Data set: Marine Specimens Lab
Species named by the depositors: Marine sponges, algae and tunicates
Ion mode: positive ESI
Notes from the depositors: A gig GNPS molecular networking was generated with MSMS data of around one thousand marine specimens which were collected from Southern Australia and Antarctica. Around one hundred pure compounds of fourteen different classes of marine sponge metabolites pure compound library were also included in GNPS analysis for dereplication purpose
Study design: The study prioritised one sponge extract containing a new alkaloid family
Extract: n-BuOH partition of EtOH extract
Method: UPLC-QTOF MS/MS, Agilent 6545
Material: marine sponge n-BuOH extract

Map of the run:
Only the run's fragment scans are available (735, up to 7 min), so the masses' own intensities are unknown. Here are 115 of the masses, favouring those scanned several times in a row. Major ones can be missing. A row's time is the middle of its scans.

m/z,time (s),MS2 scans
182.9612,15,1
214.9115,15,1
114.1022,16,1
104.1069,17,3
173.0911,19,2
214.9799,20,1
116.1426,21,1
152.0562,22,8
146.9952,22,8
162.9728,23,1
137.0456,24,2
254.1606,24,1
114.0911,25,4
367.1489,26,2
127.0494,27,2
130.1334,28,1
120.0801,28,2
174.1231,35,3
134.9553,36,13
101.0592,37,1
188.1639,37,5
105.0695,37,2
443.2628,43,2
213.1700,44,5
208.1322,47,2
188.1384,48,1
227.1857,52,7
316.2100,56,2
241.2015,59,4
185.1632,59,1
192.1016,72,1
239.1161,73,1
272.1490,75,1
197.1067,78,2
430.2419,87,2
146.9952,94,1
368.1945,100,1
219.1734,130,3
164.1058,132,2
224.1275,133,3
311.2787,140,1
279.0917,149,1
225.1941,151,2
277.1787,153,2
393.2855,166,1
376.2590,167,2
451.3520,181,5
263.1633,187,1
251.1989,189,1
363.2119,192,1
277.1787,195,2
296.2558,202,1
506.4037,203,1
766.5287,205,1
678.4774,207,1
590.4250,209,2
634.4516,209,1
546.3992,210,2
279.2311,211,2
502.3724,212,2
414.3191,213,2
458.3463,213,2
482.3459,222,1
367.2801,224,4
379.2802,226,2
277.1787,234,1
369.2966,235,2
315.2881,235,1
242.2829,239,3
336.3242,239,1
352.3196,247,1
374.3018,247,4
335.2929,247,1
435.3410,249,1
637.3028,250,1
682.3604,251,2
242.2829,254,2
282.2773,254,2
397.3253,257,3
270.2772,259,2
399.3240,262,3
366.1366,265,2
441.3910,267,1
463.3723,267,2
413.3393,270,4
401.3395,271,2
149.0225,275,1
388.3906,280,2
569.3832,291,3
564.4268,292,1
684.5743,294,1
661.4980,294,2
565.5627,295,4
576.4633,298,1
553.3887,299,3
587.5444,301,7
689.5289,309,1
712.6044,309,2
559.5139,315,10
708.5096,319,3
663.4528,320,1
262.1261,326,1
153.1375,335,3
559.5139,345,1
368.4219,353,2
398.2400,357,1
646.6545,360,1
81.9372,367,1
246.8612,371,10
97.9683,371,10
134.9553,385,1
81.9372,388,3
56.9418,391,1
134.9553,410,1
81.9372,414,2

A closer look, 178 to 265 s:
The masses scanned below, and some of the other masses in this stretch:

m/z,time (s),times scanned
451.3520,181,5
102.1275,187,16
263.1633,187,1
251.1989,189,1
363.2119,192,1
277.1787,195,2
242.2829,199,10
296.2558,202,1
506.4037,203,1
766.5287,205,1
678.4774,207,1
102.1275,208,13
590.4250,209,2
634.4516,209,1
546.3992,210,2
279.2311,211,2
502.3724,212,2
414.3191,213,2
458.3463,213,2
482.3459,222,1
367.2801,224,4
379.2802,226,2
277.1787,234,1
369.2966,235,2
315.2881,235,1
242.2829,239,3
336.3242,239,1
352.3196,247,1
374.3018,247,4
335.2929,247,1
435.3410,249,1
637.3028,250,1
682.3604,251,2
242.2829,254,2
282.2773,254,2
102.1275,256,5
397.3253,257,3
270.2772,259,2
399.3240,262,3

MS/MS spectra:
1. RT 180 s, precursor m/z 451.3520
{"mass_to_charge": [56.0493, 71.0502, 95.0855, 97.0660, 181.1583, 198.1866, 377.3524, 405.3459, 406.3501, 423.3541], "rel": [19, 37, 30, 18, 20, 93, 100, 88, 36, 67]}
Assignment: Best formula C26H46N2O4 as [M+H]+; not identified further.
Peak assignments:
- 56.0493 C3H6N+
- 71.0502 C4H7O+
- 95.0855 C7H11+
- 97.0660 C6H9O+
- 181.1583 C12H21O+
- 198.1866 C12H24NO+
- 377.3524 C24H45N2O+
- 405.3459 C25H45N2O2+
- 423.3541 C25H47N2O3+

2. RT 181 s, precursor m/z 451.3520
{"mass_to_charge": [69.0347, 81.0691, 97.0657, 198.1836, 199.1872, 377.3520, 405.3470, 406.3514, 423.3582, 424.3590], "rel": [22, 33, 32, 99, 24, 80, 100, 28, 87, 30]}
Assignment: Formula only (level 4): C26H46N2O4, [M+H]+.
Peak assignments:
- 69.0347 C4H5O+
- 81.0691 C6H9+
- 97.0657 C6H9O+
- 198.1836 C12H24NO+
- 377.3520 C24H45N2O+
- 405.3470 C25H45N2O2+
- 423.3582 C25H47N2O3+

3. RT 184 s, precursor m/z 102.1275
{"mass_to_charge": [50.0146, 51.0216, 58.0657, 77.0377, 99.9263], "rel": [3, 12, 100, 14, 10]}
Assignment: Ion C6H16N+, likely [M+H]+ of C6H15N; structure open. Class: Organonitrogen compounds.
Candidates for C6H15N [M+H]+, with the chance of each:
- Triethylamine, CCN(CC)CC 0.38
- Dipropylamine, CCCNCCC 0.11
- 1,3-Dimethylbutylamine, CC(C)CC(C)N 0.09
- N,N-dimethylbutylamine, CCCCN(C)C 0.07
- hexylamine, CCCCCCN 0.04
- none of these 0.31
Peak assignments:
- 58.0657 C3H8N+

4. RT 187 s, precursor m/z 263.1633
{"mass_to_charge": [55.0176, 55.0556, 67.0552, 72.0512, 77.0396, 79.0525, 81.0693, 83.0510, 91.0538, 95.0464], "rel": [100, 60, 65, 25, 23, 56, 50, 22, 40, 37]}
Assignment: Composition C16H23O3+; not identified further.
Peak assignments:
- 55.0176 C3H3O+
- 55.0556 C4H7+
- 67.0552 C5H7+
- 77.0396 C6H5+
- 81.0693 C6H9+
- 91.0538 C7H7+

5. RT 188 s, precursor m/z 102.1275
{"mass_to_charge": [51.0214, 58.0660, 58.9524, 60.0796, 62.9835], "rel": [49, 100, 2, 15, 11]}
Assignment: Ion C6H16N+, likely [M+H]+ of C6H15N; structure open.
Candidates for C6H15N [M+H]+, with the chance of each:
- 1,3-Dimethylbutylamine, CC(C)CC(C)N 0.35
- hexylamine, CCCCCCN 0.10
- 4-methylpentan-1-amine, CC(C)CCCN 0.09
- N,N-dimethylbutylamine, CCCCN(C)C 0.07
- none of these 0.39
Peak assignments:
- 58.0660 C3H8N+
- 60.0796 C3H10N+

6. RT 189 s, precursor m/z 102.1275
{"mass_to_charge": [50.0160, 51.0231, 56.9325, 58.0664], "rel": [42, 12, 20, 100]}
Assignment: Ion C6H16N+, likely [M+H]+ of C6H15N; structure open.
Candidates for C6H15N [M+H]+, with the chance of each:
- Triethylamine, CCN(CC)CC 0.38
- 1,3-Dimethylbutylamine, CC(C)CC(C)N 0.10
- Dipropylamine, CCCNCCC 0.08
- N,N-dimethylbutylamine, CCCCN(C)C 0.08
- hexylamine, CCCCCCN 0.07
- none of these 0.29
Peak assignments:
- 58.0664 C3H8N+

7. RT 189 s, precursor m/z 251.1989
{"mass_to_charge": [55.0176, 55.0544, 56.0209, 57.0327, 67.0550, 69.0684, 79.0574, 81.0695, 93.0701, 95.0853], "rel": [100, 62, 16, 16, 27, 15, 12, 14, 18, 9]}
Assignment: Composition C16H27O2+; not identified further.
Peak assignments:
- 55.0176 C3H3O+
- 55.0544 C4H7+
- 57.0327 C3H5O+
- 67.0550 C5H7+
- 69.0684 C5H9+
- 81.0695 C6H9+
- 93.0701 C7H9+
- 95.0853 C7H11+

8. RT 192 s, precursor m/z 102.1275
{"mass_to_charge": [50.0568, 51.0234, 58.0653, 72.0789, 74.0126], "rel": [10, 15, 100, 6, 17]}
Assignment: Ion C6H16N+, likely [M+H]+ of C6H15N; structure open.
Candidates for C6H15N [M+H]+, with the chance of each:
- Triethylamine, CCN(CC)CC 0.38
- Dipropylamine, CCCNCCC 0.10
- N,N-dimethylbutylamine, CCCCN(C)C 0.09
- hexylamine, CCCCCCN 0.07
- none of these 0.36
Peak assignments:
- 58.0653 C3H8N+

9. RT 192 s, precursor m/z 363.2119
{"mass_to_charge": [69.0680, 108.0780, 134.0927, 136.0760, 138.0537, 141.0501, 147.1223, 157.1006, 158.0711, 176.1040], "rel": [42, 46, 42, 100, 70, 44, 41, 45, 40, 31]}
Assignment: Formula: undetermined. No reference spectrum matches.

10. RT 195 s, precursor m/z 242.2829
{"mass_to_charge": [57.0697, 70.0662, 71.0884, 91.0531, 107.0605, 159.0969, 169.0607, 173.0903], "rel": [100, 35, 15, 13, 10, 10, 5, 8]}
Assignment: Composition C16H36N+; not identified further.
Peak assignments:
- 57.0697 C4H9+

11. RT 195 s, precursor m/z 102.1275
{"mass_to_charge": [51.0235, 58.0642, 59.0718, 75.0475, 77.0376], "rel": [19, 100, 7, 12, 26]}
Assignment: Ion C6H16N+, likely [M+H]+ of C6H15N; structure open.
Candidates for C6H15N [M+H]+, with the chance of each:
- Triethylamine, CCN(CC)CC 0.35
- 1,3-Dimethylbutylamine, CC(C)CC(C)N 0.10
- N,N-dimethylbutylamine, CCCCN(C)C 0.08
- none of these 0.47
Peak assignments:
- 58.0642 C3H8N+

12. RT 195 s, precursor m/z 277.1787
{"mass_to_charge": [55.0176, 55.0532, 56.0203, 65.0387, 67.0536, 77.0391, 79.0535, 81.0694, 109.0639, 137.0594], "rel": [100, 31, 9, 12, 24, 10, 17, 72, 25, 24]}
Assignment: Composition C17H25O3+; not identified further.
Peak assignments:
- 55.0176 C3H3O+
- 55.0532 C4H7+
- 65.0387 C5H5+
- 67.0536 C5H7+
- 77.0391 C6H5+
- 79.0535 C6H7+
- 81.0694 C6H9+
- 109.0639 C7H9O+
- 137.0594 C8H9O2+

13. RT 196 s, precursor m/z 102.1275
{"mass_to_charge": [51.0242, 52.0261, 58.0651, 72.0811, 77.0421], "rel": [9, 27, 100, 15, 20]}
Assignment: Ion C6H16N+, likely [M+H]+ of C6H15N; structure open.
Candidates for C6H15N [M+H]+, with the chance of each:
- Triethylamine, CCN(CC)CC 0.38
- hexylamine, CCCCCCN 0.10
- Dipropylamine, CCCNCCC 0.10
- N,N-dimethylbutylamine, CCCCN(C)C 0.08
- none of these 0.34
Peak assignments:
- 58.0651 C3H8N+
- 72.0811 C4H10N+

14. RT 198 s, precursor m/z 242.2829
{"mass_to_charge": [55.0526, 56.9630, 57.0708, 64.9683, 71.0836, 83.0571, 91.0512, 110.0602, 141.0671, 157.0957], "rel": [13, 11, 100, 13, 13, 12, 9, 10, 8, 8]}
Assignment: Composition C16H36N+; not identified further.
Peak assignments:
- 57.0708 C4H9+

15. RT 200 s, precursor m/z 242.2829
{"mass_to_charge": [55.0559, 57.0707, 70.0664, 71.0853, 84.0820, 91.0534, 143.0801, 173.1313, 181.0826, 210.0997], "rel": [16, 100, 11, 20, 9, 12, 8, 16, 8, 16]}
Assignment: Composition C16H36N+; not identified further.
Peak assignments:
- 57.0707 C4H9+
- 71.0853 C5H11+

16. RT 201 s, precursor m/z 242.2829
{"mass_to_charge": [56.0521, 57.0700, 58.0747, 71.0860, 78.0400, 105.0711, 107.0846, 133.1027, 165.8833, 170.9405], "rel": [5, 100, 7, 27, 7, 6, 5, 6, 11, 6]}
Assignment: Composition C16H36N+; not identified further.
Peak assignments:
- 57.0700 C4H9+
- 71.0860 C5H11+

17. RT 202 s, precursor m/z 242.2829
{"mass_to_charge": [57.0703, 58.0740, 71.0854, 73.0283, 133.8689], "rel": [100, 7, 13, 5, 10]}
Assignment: Composition C16H36N+; not identified further.
Peak assignments:
- 57.0703 C4H9+
- 71.0854 C5H11+

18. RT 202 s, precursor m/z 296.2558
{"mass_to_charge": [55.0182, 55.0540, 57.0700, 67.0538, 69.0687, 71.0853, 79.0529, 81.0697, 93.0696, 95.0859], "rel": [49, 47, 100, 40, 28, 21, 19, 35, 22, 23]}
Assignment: Composition C18H34NO2+; not identified further.
Peak assignments:
- 55.0182 C3H3O+
- 55.0540 C4H7+
- 57.0700 C4H9+
- 67.0538 C5H7+
- 69.0687 C5H9+
- 71.0853 C5H11+
- 79.0529 C6H7+
- 81.0697 C6H9+
- 93.0696 C7H9+
- 95.0859 C7H11+

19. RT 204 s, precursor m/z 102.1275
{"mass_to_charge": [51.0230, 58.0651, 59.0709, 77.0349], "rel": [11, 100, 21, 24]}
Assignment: Ion C6H16N+, likely [M+H]+ of C6H15N; structure open.
Candidates for C6H15N [M+H]+, with the chance of each:
- Triethylamine, CCN(CC)CC 0.35
- Dipropylamine, CCCNCCC 0.11
- N,N-dimethylbutylamine, CCCCN(C)C 0.09
- hexylamine, CCCCCCN 0.06
- none of these 0.39
Peak assignments:
- 58.0651 C3H8N+

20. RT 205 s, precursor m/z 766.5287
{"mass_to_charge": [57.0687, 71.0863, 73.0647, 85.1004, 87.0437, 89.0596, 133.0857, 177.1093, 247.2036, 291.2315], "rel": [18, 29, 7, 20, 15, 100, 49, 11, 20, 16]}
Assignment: [M+NH4]+ of C39H72O13; a weak lead is CCCCCCCCCc1ccc(OCCOCCOCCOCCOCCOCCOCCOCCOCCOCCOCCOCCO)cc1 or something close to it. Class: Phenol ethers.
Candidates for C39H72O13 [M+NH4]+, with the chance of each:
- CCCCCCCCCc1ccc(OCCOCCOCCOCCOCCOCCOCCOCCOCCOCCOCCOCCO)cc1 0.34
- CCCCCCC(C)(C)c1ccc(OCCOCCOCCOCCOCCOCCOCCOCCOCCOCCOCCOCCO)cc1 0.10
- CCC(C)CCC(CC)c1ccc(OCCOCCOCCOCCOCCOCCOCCOCCOCCOCCOCCOCCO)cc1 0.06
- CCCCC(CCCC)c1ccc(OCCOCCOCCOCCOCCOCCOCCOCCOCCOCCOCCOCCO)cc1 0.03
- none of these 0.47
Peak assignments:
- 57.0687 C4H9+
- 71.0863 C5H11+
- 73.0647 C4H9O+
- 85.1004 C6H13+
- 87.0437 C4H7O2+
- 89.0596 C4H9O2+
- 133.0857 C6H13O3+
- 247.2036 C17H27O+
- 291.2315 C19H31O2+

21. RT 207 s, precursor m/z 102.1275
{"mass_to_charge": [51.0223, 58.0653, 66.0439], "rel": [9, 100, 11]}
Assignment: Ion C6H16N+, likely [M+H]+ of C6H15N; structure open.
Candidates for C6H15N [M+H]+, with the chance of each:
- Triethylamine, CCN(CC)CC 0.38
- 1,3-Dimethylbutylamine, CC(C)CC(C)N 0.09
- 4-methylpentan-1-amine, CC(C)CCCN 0.08
- N,N-dimethylbutylamine, CCCCN(C)C 0.07
- none of these 0.38
Peak assignments:
- 58.0653 C3H8N+

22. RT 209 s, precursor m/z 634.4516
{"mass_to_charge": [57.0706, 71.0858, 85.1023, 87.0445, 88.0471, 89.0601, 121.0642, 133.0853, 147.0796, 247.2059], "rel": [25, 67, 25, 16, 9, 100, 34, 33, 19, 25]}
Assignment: Formula C33H60O10, ion [M+NH4]+. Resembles Nonoxynol-9 (CCCCCCCCCc1ccc(OCCOCCOCCOCCOCCOCCOCCOCCOCCO)cc1) but not peak for peak; possibly an isomer.
Peak assignments:
- 57.0706 C4H9+
- 71.0858 C5H11+
- 85.1023 C6H13+
- 87.0445 C4H7O2+
- 89.0601 C4H9O2+
- 121.0642 C8H9O+
- 133.0853 C6H13O3+
- 147.0796 C10H11O+
- 247.2059 C17H27O+

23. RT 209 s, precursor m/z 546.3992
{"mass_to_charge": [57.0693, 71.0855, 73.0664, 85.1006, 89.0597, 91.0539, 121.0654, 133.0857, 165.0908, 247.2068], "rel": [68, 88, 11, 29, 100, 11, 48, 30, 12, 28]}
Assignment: Ion C29H56NO8+, likely [M+NH4]+ of C29H52O8; structure open.
Candidates for C29H52O8 [M+NH4]+, with the chance of each:
- CCCCCCCCCc1ccc(OCCOCCOCCOCCOCCOCCOCCO)cc1 0.49
- CCCCCCC(C)(C)c1ccc(OCCOCCOCCOCCOCCOCCOCCO)cc1 0.06
- CCC(C)CCC(CC)c1ccc(OCCOCCOCCOCCOCCOCCOCCO)cc1 0.05
- CC(C)CCCCCCc1ccc(OCCOCCOCCOCCOCCOCCOCCO)cc1 0.03
- none of these 0.37
Peak assignments:
- 57.0693 C4H9+
- 71.0855 C5H11+
- 85.1006 C6H13+
- 91.0539 C7H7+
- 121.0654 C8H9O+
- 165.0908 C10H13O2+
- 247.2068 C17H27O+

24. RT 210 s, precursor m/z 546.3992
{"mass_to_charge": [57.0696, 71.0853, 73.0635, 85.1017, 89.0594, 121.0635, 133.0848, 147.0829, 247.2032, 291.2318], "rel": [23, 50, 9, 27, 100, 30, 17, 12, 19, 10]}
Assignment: Ion C29H56NO8+, likely [M+NH4]+ of C29H52O8; structure open.
Candidates for C29H52O8 [M+NH4]+, with the chance of each:
- CCCCCCCCCc1ccc(OCCOCCOCCOCCOCCOCCOCCO)cc1 0.49
- CCCCCCC(C)(C)c1ccc(OCCOCCOCCOCCOCCOCCOCCO)cc1 0.06
- CCC(C)CCC(CC)c1ccc(OCCOCCOCCOCCOCCOCCOCCO)cc1 0.05
- CC(C)CCCCCCc1ccc(OCCOCCOCCOCCOCCOCCOCCO)cc1 0.03
- none of these 0.37
Peak assignments:
- 57.0696 C4H9+
- 71.0853 C5H11+
- 73.0635 C4H9O+
- 85.1017 C6H13+
- 121.0635 C8H9O+
- 247.2032 C17H27O+
- 291.2318 C19H31O2+

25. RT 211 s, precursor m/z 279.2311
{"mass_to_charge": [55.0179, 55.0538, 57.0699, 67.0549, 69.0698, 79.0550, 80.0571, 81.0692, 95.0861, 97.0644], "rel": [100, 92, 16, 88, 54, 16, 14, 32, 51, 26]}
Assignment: Composition C18H31O2+; not identified further.
Peak assignments:
- 55.0179 C3H3O+
- 55.0538 C4H7+
- 57.0699 C4H9+
- 67.0549 C5H7+
- 69.0698 C5H9+
- 79.0550 C6H7+
- 81.0692 C6H9+
- 95.0861 C7H11+
- 97.0644 C6H9O+

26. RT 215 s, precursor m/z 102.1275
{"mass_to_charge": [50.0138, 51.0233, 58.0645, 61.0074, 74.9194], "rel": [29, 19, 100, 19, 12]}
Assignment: Ion C6H16N+, likely [M+H]+ of C6H15N; structure open.
Candidates for C6H15N [M+H]+, with the chance of each:
- Triethylamine, CCN(CC)CC 0.38
- 1,3-Dimethylbutylamine, CC(C)CC(C)N 0.10
- N,N-dimethylbutylamine, CCCCN(C)C 0.08
- hexylamine, CCCCCCN 0.07
- none of these 0.37
Peak assignments:
- 58.0645 C3H8N+

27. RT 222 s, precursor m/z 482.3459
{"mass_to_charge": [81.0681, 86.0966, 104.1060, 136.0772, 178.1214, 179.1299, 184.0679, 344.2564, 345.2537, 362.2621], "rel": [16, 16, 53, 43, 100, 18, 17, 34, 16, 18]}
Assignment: Fragments with one fitting formula: 104.1060 C5H14NO+, 86.0966 C5H12N+. Commonly read as 104.1060 (choline), 86.0966 (leucine or isoleucine immonium), though other structures fit. Formula: undetermined. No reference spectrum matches.

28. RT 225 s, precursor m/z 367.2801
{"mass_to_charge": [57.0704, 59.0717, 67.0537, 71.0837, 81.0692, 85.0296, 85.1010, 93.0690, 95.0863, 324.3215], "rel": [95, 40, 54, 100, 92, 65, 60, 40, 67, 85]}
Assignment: Fragments with one fitting formula: 95.0863 C7H11+, 85.1010 C6H13+, 85.0296 C4H5O2+, 57.0704 C4H9+. Formula: undetermined. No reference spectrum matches.

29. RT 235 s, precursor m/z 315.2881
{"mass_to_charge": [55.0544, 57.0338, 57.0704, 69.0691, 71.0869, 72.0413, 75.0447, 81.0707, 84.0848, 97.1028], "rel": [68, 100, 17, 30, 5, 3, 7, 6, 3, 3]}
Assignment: Ion C19H39O3+, likely [M+H]+ of C19H38O3; structure open.
Peak assignments:
- 55.0544 C4H7+
- 57.0338 C3H5O+
- 57.0704 C4H9+
- 69.0691 C5H9+
- 71.0869 C5H11+
- 75.0447 C3H7O2+
- 81.0707 C6H9+

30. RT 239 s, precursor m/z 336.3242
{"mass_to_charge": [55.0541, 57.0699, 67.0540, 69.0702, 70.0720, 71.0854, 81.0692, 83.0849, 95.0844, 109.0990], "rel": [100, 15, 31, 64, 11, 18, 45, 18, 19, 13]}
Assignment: Composition C22H42NO+; not identified further.
Peak assignments:
- 55.0541 C4H7+
- 57.0699 C4H9+
- 67.0540 C5H7+
- 69.0702 C5H9+
- 71.0854 C5H11+
- 81.0692 C6H9+
- 83.0849 C6H11+
- 95.0844 C7H11+

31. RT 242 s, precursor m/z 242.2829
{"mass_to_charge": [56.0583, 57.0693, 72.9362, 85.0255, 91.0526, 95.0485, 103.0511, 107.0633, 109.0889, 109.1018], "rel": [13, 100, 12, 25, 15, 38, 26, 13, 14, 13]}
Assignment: Composition C16H36N+; not identified further. Some main peaks are unassigned, so the spectrum may be mixed.

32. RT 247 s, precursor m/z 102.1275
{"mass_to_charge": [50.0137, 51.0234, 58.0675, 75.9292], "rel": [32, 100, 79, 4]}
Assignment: Composition C6H16N+; not identified further.

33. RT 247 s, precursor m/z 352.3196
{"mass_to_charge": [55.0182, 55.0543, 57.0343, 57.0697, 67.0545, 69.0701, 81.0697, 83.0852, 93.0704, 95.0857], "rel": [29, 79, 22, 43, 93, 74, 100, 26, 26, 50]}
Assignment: Composition C22H42NO2+; not identified further.
Peak assignments:
- 55.0182 C3H3O+
- 55.0543 C4H7+
- 57.0343 C3H5O+
- 57.0697 C4H9+
- 67.0545 C5H7+
- 69.0701 C5H9+
- 81.0697 C6H9+
- 83.0852 C6H11+
- 93.0704 C7H9+
- 95.0857 C7H11+

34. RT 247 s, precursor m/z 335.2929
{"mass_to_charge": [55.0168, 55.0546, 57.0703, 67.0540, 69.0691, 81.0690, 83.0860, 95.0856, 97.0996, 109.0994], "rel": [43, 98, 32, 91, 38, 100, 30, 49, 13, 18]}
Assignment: Composition C22H39O2+; not identified further.
Peak assignments:
- 55.0168 C3H3O+
- 55.0546 C4H7+
- 57.0703 C4H9+
- 67.0540 C5H7+
- 69.0691 C5H9+
- 81.0690 C6H9+
- 83.0860 C6H11+
- 95.0856 C7H11+
- 97.0996 C7H13+

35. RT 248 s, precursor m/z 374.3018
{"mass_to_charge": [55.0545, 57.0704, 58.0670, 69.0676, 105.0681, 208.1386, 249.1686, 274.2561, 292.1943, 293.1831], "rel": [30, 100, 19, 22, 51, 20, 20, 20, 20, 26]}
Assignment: Composition C22H41NNaO2+; not identified further. Another ion of the same compound would help confirm this.
Peak assignments:
- 55.0545 C4H7+
- 57.0704 C4H9+

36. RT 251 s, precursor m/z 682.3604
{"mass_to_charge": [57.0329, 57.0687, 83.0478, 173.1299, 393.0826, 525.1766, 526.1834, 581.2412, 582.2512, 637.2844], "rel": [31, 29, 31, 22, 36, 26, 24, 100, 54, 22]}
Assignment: Fragments with one fitting formula: 57.0687 C4H9+, 57.0329 C3H5O+. Formula: undetermined. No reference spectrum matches.

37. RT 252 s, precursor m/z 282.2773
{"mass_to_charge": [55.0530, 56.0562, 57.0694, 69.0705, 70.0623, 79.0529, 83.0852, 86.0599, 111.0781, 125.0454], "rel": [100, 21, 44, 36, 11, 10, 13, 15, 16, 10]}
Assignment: Ion C18H36NO+, likely [M+H]+ of C18H35NO; structure open. Class: Fatty Acyls.
Peak assignments:
- 55.0530 C4H7+
- 57.0694 C4H9+
- 69.0705 C5H9+
- 79.0529 C6H7+
- 83.0852 C6H11+
- 86.0599 C4H8NO+

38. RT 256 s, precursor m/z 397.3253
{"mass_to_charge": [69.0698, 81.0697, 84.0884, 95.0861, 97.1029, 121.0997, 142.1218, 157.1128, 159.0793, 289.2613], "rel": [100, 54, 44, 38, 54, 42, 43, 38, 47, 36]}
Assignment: Fragments with one fitting formula: 95.0861 C7H11+, 81.0697 C6H9+, 69.0698 C5H9+. Formula: undetermined. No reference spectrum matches.

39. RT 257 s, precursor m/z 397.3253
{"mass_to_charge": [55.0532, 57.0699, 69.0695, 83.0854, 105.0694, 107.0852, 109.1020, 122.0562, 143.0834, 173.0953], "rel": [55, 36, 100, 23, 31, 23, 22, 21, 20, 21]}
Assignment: Fragments with one fitting formula: 109.1020 C8H13+, 83.0854 C6H11+, 69.0695 C5H9+, 57.0699 C4H9+, 55.0532 C4H7+. Formula: undetermined. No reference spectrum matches.

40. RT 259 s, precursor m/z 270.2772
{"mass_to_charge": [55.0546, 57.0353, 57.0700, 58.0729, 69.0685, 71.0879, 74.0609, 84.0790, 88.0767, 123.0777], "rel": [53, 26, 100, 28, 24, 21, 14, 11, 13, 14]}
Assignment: Ion C17H36NO+, likely [M+H]+ of C17H35NO; structure open.
Peak assignments:
- 55.0546 C4H7+
- 57.0700 C4H9+
- 69.0685 C5H9+
- 74.0609 C3H8NO+
- 88.0767 C4H10NO+

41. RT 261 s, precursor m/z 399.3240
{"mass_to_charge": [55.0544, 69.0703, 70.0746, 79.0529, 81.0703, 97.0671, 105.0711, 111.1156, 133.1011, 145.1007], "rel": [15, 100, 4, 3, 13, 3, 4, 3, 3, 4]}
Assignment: Ion formula probably C27H43O2+.
Peak assignments:
- 55.0544 C4H7+
- 69.0703 C5H9+
- 81.0703 C6H9+
- 145.1007 C11H13+

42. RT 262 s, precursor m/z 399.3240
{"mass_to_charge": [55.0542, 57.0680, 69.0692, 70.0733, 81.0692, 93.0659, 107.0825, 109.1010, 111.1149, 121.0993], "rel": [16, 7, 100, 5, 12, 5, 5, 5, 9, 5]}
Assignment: Ion formula probably C27H43O2+.
Peak assignments:
- 55.0542 C4H7+
- 69.0692 C5H9+
- 81.0692 C6H9+
- 109.1010 C8H13+

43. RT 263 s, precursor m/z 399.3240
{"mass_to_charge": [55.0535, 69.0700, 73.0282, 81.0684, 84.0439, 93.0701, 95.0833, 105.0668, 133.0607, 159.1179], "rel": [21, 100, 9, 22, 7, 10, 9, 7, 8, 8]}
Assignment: Composition C27H43O2+; not identified further.
Peak assignments:
- 55.0535 C4H7+
- 69.0700 C5H9+
- 73.0282 C3H5O2+
- 81.0684 C6H9+
- 93.0701 C7H9+
- 159.1179 C12H15+

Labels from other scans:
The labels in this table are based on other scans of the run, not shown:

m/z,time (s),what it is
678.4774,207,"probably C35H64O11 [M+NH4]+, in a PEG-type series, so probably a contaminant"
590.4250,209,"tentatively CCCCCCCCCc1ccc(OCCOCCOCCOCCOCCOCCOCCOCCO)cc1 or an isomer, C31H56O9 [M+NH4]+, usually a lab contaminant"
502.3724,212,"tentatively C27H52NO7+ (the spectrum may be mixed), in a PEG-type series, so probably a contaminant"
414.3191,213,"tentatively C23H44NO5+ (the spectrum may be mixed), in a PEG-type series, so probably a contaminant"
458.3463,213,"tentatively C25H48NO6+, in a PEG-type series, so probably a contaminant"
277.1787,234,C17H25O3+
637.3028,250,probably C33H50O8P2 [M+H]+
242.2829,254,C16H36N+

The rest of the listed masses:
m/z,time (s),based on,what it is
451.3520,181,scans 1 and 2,probably C26H46N2O4 [M+H]+
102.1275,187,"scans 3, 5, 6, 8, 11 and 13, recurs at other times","probably C6H15N [M+H]+ (perhaps background, or a peak's tail)"
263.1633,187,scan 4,C16H23O3+
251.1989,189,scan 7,C16H27O2+
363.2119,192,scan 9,unlabelled
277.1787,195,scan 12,C17H25O3+
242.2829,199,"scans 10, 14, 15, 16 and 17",C16H36N+
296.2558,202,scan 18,C18H34NO2+
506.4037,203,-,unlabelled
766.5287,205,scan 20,"tentatively CCCCCCCCCc1ccc(OCCOCCOCCOCCOCCOCCOCCOCCOCCOCCOCCOCCO)cc1 or an isomer, C39H72O13 [M+NH4]+, usually a lab contaminant"
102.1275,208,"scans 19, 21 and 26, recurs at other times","probably C6H15N [M+H]+ (perhaps background, or a peak's tail)"
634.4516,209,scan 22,"tentatively Nonoxynol-9 or an isomer, C33H60O10 [M+NH4]+, usually a lab contaminant"
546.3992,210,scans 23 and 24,"probably C29H52O8 [M+NH4]+, in a PEG-type series, so probably a contaminant"
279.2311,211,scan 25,C18H31O2+
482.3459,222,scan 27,unlabelled
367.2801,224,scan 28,unlabelled
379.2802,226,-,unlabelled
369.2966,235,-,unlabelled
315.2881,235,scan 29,probably C19H38O3 [M+H]+
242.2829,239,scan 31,probably C16H36N+ (the spectrum may be mixed)
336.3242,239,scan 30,C22H42NO+
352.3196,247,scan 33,C22H42NO2+
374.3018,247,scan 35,probably C22H41NNaO2+
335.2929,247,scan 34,C22H39O2+
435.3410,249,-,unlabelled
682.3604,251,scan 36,unlabelled
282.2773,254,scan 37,probably C18H35NO [M+H]+
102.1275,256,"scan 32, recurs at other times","probably C6H16N+ (perhaps background, or a peak's tail)"
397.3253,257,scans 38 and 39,unlabelled
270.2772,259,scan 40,probably C17H35NO [M+H]+
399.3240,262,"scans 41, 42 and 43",tentatively C27H43O2+